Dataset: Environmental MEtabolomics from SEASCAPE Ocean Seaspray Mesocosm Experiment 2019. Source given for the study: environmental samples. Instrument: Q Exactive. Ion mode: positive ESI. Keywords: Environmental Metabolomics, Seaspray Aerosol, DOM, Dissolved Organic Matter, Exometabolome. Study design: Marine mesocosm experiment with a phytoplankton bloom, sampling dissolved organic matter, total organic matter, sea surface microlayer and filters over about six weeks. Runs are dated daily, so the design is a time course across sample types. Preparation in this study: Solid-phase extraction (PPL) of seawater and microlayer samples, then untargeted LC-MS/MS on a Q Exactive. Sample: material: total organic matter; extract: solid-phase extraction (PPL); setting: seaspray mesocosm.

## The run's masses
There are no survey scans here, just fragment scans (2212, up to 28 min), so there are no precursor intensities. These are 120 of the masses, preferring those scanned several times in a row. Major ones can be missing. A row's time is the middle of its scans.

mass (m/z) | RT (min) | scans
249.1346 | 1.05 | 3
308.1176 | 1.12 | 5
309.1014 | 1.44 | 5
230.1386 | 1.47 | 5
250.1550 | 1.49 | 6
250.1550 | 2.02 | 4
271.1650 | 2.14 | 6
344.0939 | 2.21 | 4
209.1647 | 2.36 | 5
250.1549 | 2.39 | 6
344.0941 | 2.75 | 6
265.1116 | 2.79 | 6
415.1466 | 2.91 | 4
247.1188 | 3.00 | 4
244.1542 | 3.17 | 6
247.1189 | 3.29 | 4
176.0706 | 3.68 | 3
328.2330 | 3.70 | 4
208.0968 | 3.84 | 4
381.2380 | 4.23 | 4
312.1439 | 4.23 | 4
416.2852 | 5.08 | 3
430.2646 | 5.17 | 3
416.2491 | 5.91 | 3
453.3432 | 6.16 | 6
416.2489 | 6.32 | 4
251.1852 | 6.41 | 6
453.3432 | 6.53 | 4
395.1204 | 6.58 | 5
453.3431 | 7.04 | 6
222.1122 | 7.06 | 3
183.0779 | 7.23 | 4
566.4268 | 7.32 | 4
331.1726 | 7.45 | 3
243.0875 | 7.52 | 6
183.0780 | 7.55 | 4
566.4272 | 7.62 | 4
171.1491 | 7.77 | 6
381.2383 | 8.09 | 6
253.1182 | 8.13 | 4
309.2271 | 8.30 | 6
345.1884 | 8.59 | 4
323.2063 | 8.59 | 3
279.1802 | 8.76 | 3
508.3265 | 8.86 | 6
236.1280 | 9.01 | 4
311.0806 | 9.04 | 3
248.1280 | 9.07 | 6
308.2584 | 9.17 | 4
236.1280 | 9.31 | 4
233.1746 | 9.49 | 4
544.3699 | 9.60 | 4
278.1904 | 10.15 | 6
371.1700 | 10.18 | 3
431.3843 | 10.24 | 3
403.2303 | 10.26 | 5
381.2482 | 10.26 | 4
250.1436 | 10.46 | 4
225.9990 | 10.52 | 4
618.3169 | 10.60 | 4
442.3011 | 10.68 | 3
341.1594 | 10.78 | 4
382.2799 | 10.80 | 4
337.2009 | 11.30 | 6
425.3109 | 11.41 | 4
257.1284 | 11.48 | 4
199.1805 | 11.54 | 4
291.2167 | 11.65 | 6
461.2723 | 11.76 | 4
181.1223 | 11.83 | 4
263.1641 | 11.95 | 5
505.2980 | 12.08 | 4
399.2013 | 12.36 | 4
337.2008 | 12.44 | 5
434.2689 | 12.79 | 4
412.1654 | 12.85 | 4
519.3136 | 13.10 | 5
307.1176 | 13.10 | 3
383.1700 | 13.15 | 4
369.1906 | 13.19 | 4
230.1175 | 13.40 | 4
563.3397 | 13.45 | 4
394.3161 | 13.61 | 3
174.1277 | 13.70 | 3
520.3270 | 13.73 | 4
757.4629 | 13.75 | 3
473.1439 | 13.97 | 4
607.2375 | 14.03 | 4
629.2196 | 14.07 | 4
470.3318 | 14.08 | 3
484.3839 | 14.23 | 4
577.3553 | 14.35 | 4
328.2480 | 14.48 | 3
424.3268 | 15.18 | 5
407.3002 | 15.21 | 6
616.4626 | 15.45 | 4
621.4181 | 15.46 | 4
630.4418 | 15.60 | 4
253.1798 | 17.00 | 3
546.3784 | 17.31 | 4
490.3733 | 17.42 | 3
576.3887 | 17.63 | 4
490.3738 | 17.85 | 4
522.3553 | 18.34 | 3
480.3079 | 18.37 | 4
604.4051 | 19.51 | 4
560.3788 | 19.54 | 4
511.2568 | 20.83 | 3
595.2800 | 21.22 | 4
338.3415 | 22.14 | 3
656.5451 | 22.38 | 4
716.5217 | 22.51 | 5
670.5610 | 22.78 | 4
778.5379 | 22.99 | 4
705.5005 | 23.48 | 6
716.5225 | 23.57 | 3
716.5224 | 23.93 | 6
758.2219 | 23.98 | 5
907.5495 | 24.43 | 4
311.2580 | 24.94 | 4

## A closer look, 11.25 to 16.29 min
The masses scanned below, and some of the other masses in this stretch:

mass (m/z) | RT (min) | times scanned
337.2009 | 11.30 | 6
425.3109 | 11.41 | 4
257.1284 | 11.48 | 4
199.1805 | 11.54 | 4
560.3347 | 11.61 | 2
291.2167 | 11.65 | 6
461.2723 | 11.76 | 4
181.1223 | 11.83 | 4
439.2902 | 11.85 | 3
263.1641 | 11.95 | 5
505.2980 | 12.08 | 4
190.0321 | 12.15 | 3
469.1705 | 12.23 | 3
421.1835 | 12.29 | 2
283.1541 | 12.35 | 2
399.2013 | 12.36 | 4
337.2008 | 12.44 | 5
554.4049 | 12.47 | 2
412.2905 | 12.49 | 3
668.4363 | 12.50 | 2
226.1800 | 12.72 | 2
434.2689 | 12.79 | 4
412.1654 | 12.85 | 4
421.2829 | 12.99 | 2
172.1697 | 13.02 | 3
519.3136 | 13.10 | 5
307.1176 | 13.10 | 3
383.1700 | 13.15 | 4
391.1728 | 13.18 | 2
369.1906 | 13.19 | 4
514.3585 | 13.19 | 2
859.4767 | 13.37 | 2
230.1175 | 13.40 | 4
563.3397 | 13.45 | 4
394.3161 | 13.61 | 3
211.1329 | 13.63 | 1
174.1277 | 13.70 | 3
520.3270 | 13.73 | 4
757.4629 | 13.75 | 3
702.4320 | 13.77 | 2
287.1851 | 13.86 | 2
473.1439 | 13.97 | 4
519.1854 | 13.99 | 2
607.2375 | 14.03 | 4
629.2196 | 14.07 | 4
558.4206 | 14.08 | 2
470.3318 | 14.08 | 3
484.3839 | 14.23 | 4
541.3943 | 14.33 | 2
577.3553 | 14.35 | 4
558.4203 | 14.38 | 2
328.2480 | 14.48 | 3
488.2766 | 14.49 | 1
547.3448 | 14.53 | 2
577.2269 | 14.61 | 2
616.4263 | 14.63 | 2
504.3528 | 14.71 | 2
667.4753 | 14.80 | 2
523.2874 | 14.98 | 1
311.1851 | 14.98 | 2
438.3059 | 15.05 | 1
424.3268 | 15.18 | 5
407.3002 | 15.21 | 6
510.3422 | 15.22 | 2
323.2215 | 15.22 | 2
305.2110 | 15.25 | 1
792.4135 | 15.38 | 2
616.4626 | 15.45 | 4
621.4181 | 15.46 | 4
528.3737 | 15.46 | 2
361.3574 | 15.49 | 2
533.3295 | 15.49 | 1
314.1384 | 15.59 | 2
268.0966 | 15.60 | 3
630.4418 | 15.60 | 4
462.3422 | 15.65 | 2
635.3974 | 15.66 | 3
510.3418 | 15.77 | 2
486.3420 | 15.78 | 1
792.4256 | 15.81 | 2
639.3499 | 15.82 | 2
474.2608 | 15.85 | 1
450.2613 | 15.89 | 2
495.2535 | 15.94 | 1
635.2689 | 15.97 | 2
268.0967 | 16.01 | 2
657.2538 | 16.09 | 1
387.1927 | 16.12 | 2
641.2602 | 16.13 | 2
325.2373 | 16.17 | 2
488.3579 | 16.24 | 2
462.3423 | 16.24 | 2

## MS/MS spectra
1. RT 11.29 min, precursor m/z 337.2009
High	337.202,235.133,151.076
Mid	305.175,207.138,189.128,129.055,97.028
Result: Composition C19H29O5+; not identified further.
Peaks:
  m/z 97.028 C5H5O2+
  m/z 129.055 C6H9O3+
  m/z 151.076 C9H11O2+
  m/z 189.128 C13H17O+
  m/z 207.138 C13H19O2+
  m/z 235.133 C14H19O3+
  m/z 305.175 C18H25O4+ (CH4O lost)
  m/z 337.202 C19H29O5+ (precursor)

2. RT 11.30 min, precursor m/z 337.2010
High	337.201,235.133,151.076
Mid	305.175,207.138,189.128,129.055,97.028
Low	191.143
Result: Composition C19H29O5+; not identified further.
Peaks:
  m/z 97.028 C5H5O2+
  m/z 129.055 C6H9O3+
  m/z 151.076 C9H11O2+
  m/z 189.128 C13H17O+
  m/z 191.143 C13H19O+
  m/z 207.138 C13H19O2+
  m/z 235.133 C14H19O3+
  m/z 305.175 C18H25O4+ (CH4O lost)
  m/z 337.201 C19H29O5+ (precursor)

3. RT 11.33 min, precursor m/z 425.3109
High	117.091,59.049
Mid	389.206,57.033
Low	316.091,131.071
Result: PPG (7), CC(O)COC(C)COC(C)COC(C)COC(C)COC(C)COC(C)CO; C21H44O8, [M+H]+. No standard was run.
Peaks:
  m/z 57.033 C3H5O+
  m/z 59.049 C3H7O+
  m/z 117.091 C6H13O2+
  m/z 131.071 C6H11O3+
Ranked candidates for C21H44O8 [M+H]+:
  0.96 PPG (7), CC(O)COC(C)COC(C)COC(C)COC(C)COC(C)COC(C)CO
  0.04 something else

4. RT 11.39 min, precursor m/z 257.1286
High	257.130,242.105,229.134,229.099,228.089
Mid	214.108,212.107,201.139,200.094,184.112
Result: Composition C15H17N2O2+; not identified further.
Peaks:
  m/z 184.112 C13H14N+ (C2H3NO2 lost)
  m/z 201.139 C13H17N2+ (C2O2 lost)
  m/z 212.107 C14H14NO+ (CH3NO lost)
  m/z 228.089 C13H12N2O2+•
  m/z 229.134 C14H17N2O+ (CO lost)
  m/z 242.105 C14H14N2O2+•
  m/z 257.130 C15H17N2O2+ (precursor)

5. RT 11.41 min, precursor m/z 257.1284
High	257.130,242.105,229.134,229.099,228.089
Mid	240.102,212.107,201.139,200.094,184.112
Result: Composition C15H17N2O2+; not identified further.
Peaks:
  m/z 184.112 C13H14N+ (C2H3NO2 lost)
  m/z 201.139 C13H17N2+ (C2O2 lost)
  m/z 212.107 C14H14NO+ (CH3NO lost)
  m/z 228.089 C13H12N2O2+•
  m/z 229.134 C14H17N2O+ (CO lost)
  m/z 240.102 C15H14NO2+ (NH3 lost)
  m/z 242.105 C14H14N2O2+•
  m/z 257.130 C15H17N2O2+ (precursor)

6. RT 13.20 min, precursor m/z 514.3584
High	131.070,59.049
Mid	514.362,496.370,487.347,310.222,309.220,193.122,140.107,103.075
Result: Composition C24H52NO10+; not identified further. A better scan would help confirm this.
Peaks:
  m/z 59.049 C3H7O+
  m/z 103.075 C5H11O2+
  m/z 131.070 C6H11O3+
  m/z 193.122 C12H17O2+
  m/z 310.222 C14H32NO6+
  m/z 514.362 C24H52NO10+ (precursor)

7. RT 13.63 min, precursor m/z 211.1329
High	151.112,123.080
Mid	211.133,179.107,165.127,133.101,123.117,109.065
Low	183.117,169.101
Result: Composition C12H19O3+; not identified further.
Peaks:
  m/z 109.065 C7H9O+
  m/z 123.080 C8H11O+ (C4H8O2 lost)
  m/z 123.117 C9H15+ (C3H4O3 lost)
  m/z 133.101 C10H13+ (C2H6O3 lost)
  m/z 151.112 C10H15O+ (C2H4O2 lost)
  m/z 165.127 C11H17O+ (CH2O2 lost)
  m/z 179.107 C11H15O2+ (CH4O lost)
  m/z 211.133 C12H19O3+ (precursor)

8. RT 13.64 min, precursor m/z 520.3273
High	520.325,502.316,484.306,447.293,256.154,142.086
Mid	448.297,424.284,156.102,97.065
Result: Composition C29H46NO7+; not identified further.
Peaks:
  m/z 97.065 C6H9O+
  m/z 142.086 C7H12NO2+
  m/z 156.102 C8H14NO2+
  m/z 256.154 C13H22NO4+
  m/z 424.284 C27H38NO3+
  m/z 484.306 C29H42NO5+ (2 H2O lost)
  m/z 502.316 C29H44NO6+ (H2O lost)
  m/z 520.325 C29H46NO7+ (precursor)

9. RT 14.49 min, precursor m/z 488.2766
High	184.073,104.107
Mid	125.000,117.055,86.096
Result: Fragments are those of a lysophosphatidylcholine. Mass fits LPC 16:4, C24H42NO7P, as [M+H]+. The chain is known only by its carbons and double bonds.
Peaks:
  m/z 86.096 C5H12N+
  m/z 104.107 C5H14NO+
  m/z 117.055 C5H9O3+
  m/z 125.000 C2H6O4P+
  m/z 184.073 C5H15NO4P+

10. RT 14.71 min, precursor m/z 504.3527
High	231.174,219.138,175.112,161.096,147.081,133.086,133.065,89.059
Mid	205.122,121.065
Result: Likely formula C26H46O8 ([M+NH4]+, ion C26H50NO8+).
Peaks:
  m/z 89.059 C4H9O2+
  m/z 121.065 C8H9O+
  m/z 133.065 C9H9O+
  m/z 133.086 C6H13O3+
  m/z 147.081 C10H11O+
  m/z 161.096 C11H13O+
  m/z 175.112 C12H15O+
  m/z 205.122 C13H17O2+
  m/z 219.138 C14H19O2+
  m/z 231.174 C16H23O+

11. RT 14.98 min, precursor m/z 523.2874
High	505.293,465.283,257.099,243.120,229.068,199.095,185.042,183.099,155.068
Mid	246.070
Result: Likely formula C26H44O9 ([M+Na]+, ion C26H44NaO9+).
Peaks:
  m/z 155.068 C6H12NaO3+
  m/z 183.099 C8H16NaO3+
  m/z 185.042 C6H10NaO5+
  m/z 199.095 C8H16NaO4+
  m/z 229.068 C8H14NaO6+
  m/z 243.120 C10H20NaO5+
  m/z 257.099 C10H18NaO6+
  m/z 465.283 C24H42NaO7+ (C2H2O2 lost)

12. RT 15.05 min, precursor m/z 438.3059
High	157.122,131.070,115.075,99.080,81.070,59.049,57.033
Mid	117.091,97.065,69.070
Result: Likely formula C21H40O8 ([M+NH4]+, ion C21H44NO8+).
Peaks:
  m/z 57.033 C3H5O+
  m/z 59.049 C3H7O+
  m/z 69.070 C5H9+
  m/z 81.070 C6H9+
  m/z 97.065 C6H9O+
  m/z 99.080 C6H11O+
  m/z 115.075 C6H11O2+
  m/z 117.091 C6H13O2+
  m/z 131.070 C6H11O3+
  m/z 157.122 C9H17O2+

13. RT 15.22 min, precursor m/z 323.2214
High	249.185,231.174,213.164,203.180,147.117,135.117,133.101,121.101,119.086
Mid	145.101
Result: Composition C19H31O4+; not identified further.
Peaks:
  m/z 119.086 C9H11+
  m/z 121.101 C9H13+
  m/z 133.101 C10H13+
  m/z 135.117 C10H15+
  m/z 145.101 C11H13+
  m/z 147.117 C11H15+
  m/z 203.180 C15H23+
  m/z 213.164 C16H21+
  m/z 231.174 C16H23O+ (C3H8O3 lost)
  m/z 249.185 C16H25O2+ (C3H6O2 lost)

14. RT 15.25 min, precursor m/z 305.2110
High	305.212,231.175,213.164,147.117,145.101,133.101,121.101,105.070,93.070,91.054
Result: A weak lead: MG 16:4, C19H30O4, [M+H-H2O]+.
Peaks:
  m/z 91.054 C7H7+
  m/z 93.070 C7H9+
  m/z 105.070 C8H9+
  m/z 121.101 C9H13+
  m/z 133.101 C10H13+
  m/z 145.101 C11H13+
  m/z 147.117 C11H15+
  m/z 213.164 C16H21+ (C3H8O3 lost)
  m/z 231.175 C16H23O+ (C3H6O2 lost)
  m/z 305.212 C19H29O3+ (precursor)

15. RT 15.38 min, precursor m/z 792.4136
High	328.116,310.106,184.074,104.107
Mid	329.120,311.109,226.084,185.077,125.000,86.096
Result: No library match. No confident formula. By mass alone: 104.107 C5H14NO+, 86.096 C5H12N+.

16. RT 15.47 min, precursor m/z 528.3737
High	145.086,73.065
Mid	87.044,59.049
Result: Likely formula C25H50O10 ([M+NH4]+, ion C25H54NO10+).
Peaks:
  m/z 59.049 C3H7O+
  m/z 73.065 C4H9O+
  m/z 87.044 C4H7O2+
  m/z 145.086 C7H13O3+

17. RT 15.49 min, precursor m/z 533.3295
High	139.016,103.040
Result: Comes out with scan 16, and the two masses fit one molecule, C25H50O10, as [M+NH4]+ there and [M+Na]+ here. That would make the ion C25H50NaO10+.

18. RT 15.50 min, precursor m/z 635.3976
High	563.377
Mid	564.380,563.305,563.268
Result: Likely formula C30H60O12 ([M+Na]+, ion C30H60NaO12+). A better scan would help confirm this.
Peaks:
  m/z 563.305 C25H48NaO12+ (C5H12 lost)

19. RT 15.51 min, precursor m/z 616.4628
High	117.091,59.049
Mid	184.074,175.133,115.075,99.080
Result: [M+NH4]+ of C30H62O11, probably PPG (10), CC(O)COC(C)COC(C)COC(C)COC(C)COC(C)COC(C)COC(C)COC(C)COC(C)CO.
Peaks:
  m/z 59.049 C3H7O+
  m/z 99.080 C6H11O+
  m/z 115.075 C6H11O2+
  m/z 117.091 C6H13O2+
  m/z 175.133 C9H19O3+
Ranked candidates for C30H62O11 [M+NH4]+:
  0.79 PPG (10), CC(O)COC(C)COC(C)COC(C)COC(C)COC(C)COC(C)COC(C)COC(C)COC(C)CO
  0.06 CC(O)COC(C)COC(C)COC(C)COC(C)COCC(C)OCC(C)OCC(C)OCC(C)OCC(C)O
  0.15 something else

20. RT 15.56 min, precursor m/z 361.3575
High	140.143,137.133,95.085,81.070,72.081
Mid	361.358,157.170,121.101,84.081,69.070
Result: Likely formula C24H44N2 ([M+H]+, ion C24H45N2+).
Peaks:
  m/z 69.070 C5H9+
  m/z 72.081 C4H10N+
  m/z 81.070 C6H9+
  m/z 84.081 C5H10N+
  m/z 95.085 C7H11+
  m/z 121.101 C9H13+
  m/z 137.133 C10H17+
  m/z 140.143 C9H18N+
  m/z 157.170 C9H21N2+
  m/z 361.358 C24H45N2+ (precursor)

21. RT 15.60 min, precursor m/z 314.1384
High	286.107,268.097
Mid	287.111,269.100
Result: [M+H]+ of C18H19NO4, probably Coumarin 314, CCOC(=O)c1cc2cc3c4c(c2oc1=O)CCCN4CCC3.
Peaks:
  m/z 268.097 C16H14NO3+ (C2H6O lost)
  m/z 286.107 C16H16NO4+ (C2H4 lost)
Ranked candidates for C18H19NO4 [M+H]+:
  0.86 Coumarin 314, CCOC(=O)c1cc2cc3c4c(c2oc1=O)CCCN4CCC3
  0.14 something else

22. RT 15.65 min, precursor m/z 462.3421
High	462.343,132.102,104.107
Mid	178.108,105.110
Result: Composition C24H48NO7+; not identified further.
Peaks:
  m/z 104.107 C5H14NO+
  m/z 132.102 C6H14NO2+
  m/z 178.108 C7H16NO4+
  m/z 462.343 C24H48NO7+ (precursor)

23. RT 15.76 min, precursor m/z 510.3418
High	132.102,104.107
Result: [M+H]+ of C28H47NO7: LDGCC 18:4, CCC=CCC=CCC=CCC=CCCCCC(=O)OCC(O)COC(OCC[N+](C)(C)C)C(=O)[O-], or an isomer much like it.
Peaks:
  m/z 104.107 C5H14NO+
  m/z 132.102 C6H14NO2+
Ranked candidates for C28H47NO7 [M+H]+:
  0.39 LDGCC 18:4, CCC=CCC=CCC=CCC=CCCCCC(=O)OCC(O)COC(OCC[N+](C)(C)C)C(=O)[O-]
  0.61 something else

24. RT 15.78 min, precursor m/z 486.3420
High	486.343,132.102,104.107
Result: Composition C26H48NO7+; not identified further.
Peaks:
  m/z 104.107 C5H14NO+
  m/z 132.102 C6H14NO2+
  m/z 486.343 C26H48NO7+ (precursor)

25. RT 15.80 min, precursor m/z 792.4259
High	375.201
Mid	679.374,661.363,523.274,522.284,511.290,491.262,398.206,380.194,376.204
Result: Likely formula C39H59N7O9 ([M+Na]+, ion C39H59N7NaO9+).
Peaks:
  m/z 380.194 C20H27N3NaO3+
  m/z 523.274 C23H40N4NaO8+
  m/z 661.363 C31H52N5NaO9+•

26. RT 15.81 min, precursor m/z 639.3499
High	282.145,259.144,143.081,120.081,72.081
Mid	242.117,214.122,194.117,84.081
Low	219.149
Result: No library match. Ranked ion formulas (unconfirmed): C33H47N6O7+ 0.14. By mass alone: 143.081 C6H11N2O2+, 120.081 C8H10N+, 84.081 C5H10N+, 72.081 C4H10N+.

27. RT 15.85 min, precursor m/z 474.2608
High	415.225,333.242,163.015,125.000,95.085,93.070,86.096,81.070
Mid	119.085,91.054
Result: Formula only (level 4): ion C23H41NO7P+; adduct uncertain.
Peaks:
  m/z 81.070 C6H9+
  m/z 86.096 C5H12N+
  m/z 91.054 C7H7+
  m/z 93.070 C7H9+
  m/z 95.085 C7H11+
  m/z 119.085 C9H11+
  m/z 125.000 C2H6O4P+
  m/z 163.015 C5H8O4P+
  m/z 333.242 C21H33O3+
  m/z 415.225 C21H36O6P+ (C2H5NO lost)

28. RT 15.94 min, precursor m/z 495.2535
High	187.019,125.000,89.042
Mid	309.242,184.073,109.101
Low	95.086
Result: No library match. Ranked ion formulas (unconfirmed): C28H40NaO4S+ 0.15. By mass alone: 109.101 C8H13+.

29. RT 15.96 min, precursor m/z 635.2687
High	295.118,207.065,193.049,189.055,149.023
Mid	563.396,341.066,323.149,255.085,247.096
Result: Ion formula probably C32H43O13+. Another ion of the same compound would help confirm this.
Peaks:
  m/z 149.023 C8H5O3+
  m/z 189.055 C11H9O3+
  m/z 193.049 C10H9O4+
  m/z 207.065 C11H11O4+
  m/z 247.096 C14H15O4+
  m/z 255.085 C12H15O6+
  m/z 295.118 C15H19O6+
  m/z 323.149 C17H23O6+
  m/z 341.066 C18H13O7+

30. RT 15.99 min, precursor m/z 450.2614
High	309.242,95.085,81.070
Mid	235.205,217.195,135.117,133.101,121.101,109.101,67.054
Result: LPE 16:2, C21H40NO7P, [M+H]+; lysophosphatidylethanolamine by its class-specific fragments.
Peaks:
  m/z 67.054 C5H7+
  m/z 81.070 C6H9+
  m/z 95.085 C7H11+
  m/z 109.101 C8H13+
  m/z 121.101 C9H13+
  m/z 133.101 C10H13+
  m/z 135.117 C10H15+
  m/z 217.195 C16H25+
  m/z 235.205 C16H27O+
  m/z 309.242 C19H33O3+

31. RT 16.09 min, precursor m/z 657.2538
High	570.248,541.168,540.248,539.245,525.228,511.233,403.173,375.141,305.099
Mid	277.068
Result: Ion formula probably C32H42NaO13+. A better scan would help confirm this.

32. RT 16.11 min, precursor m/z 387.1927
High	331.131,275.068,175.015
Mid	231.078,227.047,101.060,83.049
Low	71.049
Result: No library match. Ranked ion formulas (unconfirmed): C19H32O6P+ 0.57; C24H28NaO3+ 0.10. Assuming C19H32O6P+: fragment formulas: 331.131 C15H24O6P+, 275.068 C11H16O6P+, 231.078 C10H16O4P+, 227.047 C10H12O4P+, 175.015 C6H8O4P+, 101.060 C5H9O2+, 83.049 C5H7O+, 71.049 C4H7O+. Mass differences fit C4H8 to 331.131.

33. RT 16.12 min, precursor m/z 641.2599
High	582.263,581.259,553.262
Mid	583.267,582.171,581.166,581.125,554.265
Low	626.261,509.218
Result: Ion formula probably C35H37N4O8+. A better scan would help confirm this.

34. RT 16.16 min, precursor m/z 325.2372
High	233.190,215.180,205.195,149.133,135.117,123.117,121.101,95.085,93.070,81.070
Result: Likely the lipid MG 16:3 (C19H32O4, [M+H]+).
Peaks:
  m/z 81.070 C6H9+
  m/z 93.070 C7H9+
  m/z 95.085 C7H11+
  m/z 121.101 C9H13+
  m/z 123.117 C9H15+
  m/z 135.117 C10H15+
  m/z 149.133 C11H17+
  m/z 205.195 C15H25+
  m/z 215.180 C16H23+
  m/z 233.190 C16H25O+ (C3H8O3 lost)

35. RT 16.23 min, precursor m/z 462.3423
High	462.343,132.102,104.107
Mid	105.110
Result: [M+H]+ of C24H47NO7; a weak lead is LDGCC 14:0, CCCCCCCCCCCCCC(=O)OCC(O)COC(OCC[N+](C)(C)C)C(=O)[O-] or something close to it.
Peaks:
  m/z 104.107 C5H14NO+
  m/z 132.102 C6H14NO2+
  m/z 462.343 C24H48NO7+ (precursor)

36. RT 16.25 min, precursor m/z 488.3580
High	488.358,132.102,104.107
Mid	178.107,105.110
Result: [M+H]+ of C26H49NO7; probably CCCCCCC=CCCCCCCCC(=O)OCC(O)COC(OCC[N+](C)(C)C)C(=O)[O-] or a near isomer.
Peaks:
  m/z 104.107 C5H14NO+
  m/z 132.102 C6H14NO2+
  m/z 178.107 C7H16NO4+
  m/z 488.358 C26H50NO7+ (precursor)

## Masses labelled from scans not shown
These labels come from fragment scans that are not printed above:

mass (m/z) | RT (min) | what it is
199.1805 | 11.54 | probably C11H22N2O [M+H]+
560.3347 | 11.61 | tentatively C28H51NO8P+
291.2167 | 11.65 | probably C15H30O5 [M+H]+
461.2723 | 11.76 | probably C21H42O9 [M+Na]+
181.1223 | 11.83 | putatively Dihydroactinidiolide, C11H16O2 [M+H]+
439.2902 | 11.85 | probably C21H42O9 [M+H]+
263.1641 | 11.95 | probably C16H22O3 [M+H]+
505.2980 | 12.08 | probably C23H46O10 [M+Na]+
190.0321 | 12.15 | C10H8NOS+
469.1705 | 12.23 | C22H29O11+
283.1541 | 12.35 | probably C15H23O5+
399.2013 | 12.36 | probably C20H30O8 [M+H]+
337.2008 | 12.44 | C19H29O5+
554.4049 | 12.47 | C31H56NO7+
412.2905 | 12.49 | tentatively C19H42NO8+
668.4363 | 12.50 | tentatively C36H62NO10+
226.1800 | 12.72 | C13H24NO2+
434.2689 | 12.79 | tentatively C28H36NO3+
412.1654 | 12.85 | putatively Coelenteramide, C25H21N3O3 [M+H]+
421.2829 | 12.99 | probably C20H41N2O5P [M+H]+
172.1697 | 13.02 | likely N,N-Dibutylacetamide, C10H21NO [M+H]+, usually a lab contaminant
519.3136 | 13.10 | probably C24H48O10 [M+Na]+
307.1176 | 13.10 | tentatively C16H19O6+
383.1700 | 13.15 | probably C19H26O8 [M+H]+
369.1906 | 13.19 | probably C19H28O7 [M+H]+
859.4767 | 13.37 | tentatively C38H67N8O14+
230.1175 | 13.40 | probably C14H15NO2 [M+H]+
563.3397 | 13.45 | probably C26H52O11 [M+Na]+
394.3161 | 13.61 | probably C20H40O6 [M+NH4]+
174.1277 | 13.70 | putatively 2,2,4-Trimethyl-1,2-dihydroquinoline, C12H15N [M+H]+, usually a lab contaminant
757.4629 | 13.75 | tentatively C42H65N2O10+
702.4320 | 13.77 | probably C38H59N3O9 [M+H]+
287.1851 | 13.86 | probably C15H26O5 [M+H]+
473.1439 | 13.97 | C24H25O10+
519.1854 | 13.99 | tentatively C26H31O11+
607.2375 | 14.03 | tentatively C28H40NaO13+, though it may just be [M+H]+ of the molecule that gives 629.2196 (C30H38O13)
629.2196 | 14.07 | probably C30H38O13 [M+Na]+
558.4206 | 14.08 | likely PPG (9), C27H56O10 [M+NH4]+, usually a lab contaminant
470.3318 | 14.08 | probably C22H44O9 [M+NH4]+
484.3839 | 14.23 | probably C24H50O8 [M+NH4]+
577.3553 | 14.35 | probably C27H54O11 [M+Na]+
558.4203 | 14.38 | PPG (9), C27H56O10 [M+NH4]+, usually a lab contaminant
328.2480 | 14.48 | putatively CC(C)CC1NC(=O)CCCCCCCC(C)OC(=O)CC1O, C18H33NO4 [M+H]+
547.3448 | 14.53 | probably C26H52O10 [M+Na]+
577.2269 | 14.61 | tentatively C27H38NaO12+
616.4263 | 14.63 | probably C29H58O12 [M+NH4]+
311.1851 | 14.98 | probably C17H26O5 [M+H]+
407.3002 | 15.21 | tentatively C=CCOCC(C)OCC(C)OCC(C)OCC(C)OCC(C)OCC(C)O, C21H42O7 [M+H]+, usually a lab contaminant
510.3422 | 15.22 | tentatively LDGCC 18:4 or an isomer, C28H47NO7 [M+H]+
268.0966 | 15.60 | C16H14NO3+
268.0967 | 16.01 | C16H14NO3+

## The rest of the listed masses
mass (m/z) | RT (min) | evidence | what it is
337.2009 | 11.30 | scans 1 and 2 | C19H29O5+
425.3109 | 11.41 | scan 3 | PPG (7), C21H44O8 [M+H]+, usually a lab contaminant
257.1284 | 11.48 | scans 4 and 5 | C15H17N2O2+
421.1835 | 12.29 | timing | probably [M+Na]+ of the molecule that gives 399.2013 (C20H30O8)
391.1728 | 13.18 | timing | probably [M+Na]+ of the molecule that gives 369.1906 (C19H28O7)
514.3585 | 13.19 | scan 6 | probably C24H52NO10+
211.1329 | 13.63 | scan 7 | C12H19O3+
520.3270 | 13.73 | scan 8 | C29H46NO7+
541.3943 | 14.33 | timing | probably [M+H]+ of the molecule that gives 558.4203 (PPG (9)), usually a lab contaminant
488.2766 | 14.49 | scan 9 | LPC 16:4, C24H42NO7P [M+H]+
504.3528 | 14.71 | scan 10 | probably C26H46O8 [M+NH4]+
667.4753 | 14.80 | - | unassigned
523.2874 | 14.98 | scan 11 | probably C26H44O9 [M+Na]+
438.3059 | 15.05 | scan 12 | probably C21H40O8 [M+NH4]+
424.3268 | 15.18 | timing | probably [M+NH4]+ of the molecule that gives 407.3002 (tentatively C=CCOCC(C)OCC(C)OCC(C)OCC(C)OCC(C)OCC(C)O), usually a lab contaminant
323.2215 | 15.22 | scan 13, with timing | probably [M+H]+ of the molecule that gives 305.2110 (tentatively MG 16:4)
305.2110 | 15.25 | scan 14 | tentatively MG 16:4, C19H30O4 [M+H-H2O]+
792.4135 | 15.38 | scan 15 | unassigned
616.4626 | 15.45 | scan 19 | likely PPG (10), C30H62O11 [M+NH4]+, usually a lab contaminant
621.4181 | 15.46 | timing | probably [M+Na]+ of the molecule that gives 616.4626 (likely PPG (10)), usually a lab contaminant
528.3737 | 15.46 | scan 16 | probably C25H50O10 [M+NH4]+
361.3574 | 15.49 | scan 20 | probably C24H44N2 [M+H]+
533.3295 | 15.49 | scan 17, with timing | probably [M+Na]+ of the molecule that gives 528.3737 (C25H50O10)
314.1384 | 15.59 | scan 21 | likely Coumarin 314, C18H19NO4 [M+H]+, usually a lab contaminant
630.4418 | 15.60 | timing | probably [M+NH4]+ of the molecule that gives 635.3974 (C30H60O12)
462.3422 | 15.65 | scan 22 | C24H48NO7+
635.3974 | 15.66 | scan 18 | probably C30H60O12 [M+Na]+
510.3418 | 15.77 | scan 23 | LDGCC 18:4 or an isomer, C28H47NO7 [M+H]+
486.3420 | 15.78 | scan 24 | C26H48NO7+
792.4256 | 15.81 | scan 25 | probably C39H59N7O9 [M+Na]+
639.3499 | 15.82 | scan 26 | unassigned
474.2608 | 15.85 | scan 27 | C23H41NO7P+
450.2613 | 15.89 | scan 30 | LPE 16:2, C21H40NO7P [M+H]+
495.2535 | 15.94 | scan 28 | unassigned
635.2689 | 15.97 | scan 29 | tentatively C32H43O13+
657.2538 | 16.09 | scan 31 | tentatively C32H42NaO13+
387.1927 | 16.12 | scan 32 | unassigned
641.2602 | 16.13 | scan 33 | tentatively C35H37N4O8+
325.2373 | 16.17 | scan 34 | likely MG 16:3, C19H32O4 [M+H]+
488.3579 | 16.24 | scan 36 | likely CCCCCCC=CCCCCCCCC(=O)OCC(O)COC(OCC[N+](C)(C)C)C(=O)[O-] or an isomer, C26H49NO7 [M+H]+
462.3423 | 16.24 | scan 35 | tentatively LDGCC 14:0 or an isomer, C24H47NO7 [M+H]+

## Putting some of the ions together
- At 12.36 min, 2 masses probably come from one molecule, C20H30O8: 399.2013 [M+H]+ and 421.1835 [M+Na]+.
- At 13.19 min, 2 masses probably come from one molecule, C19H28O7: 369.1906 [M+H]+ and 391.1728 [M+Na]+.
- At 14.38 min, 2 masses probably come from one molecule, PPG (9) (C27H56O10), usually a lab contaminant: 558.4203 [M+NH4]+ and 541.3943 [M+H]+.
- At 15.21 min, 2 masses probably come from one molecule, tentatively C=CCOCC(C)OCC(C)OCC(C)OCC(C)OCC(C)OCC(C)O (C21H42O7), usually a lab contaminant: 407.3002 [M+H]+ and 424.3268 [M+NH4]+.
- At 15.25 min, 2 masses probably come from one molecule, tentatively MG 16:4 (C19H30O4): 305.2110 [M+H-H2O]+ and 323.2215 [M+H]+.
- At 15.45 min, 2 masses probably come from one molecule, likely PPG (10) (C30H62O11), usually a lab contaminant: 616.4626 [M+NH4]+ and 621.4181 [M+Na]+.
- At 15.46 min, 2 masses probably come from one molecule, C25H50O10: 528.3737 [M+NH4]+ and 533.3295 [M+Na]+.
- At 15.66 min, 2 masses probably come from one molecule, C30H60O12: 635.3974 [M+Na]+ and 630.4418 [M+NH4]+.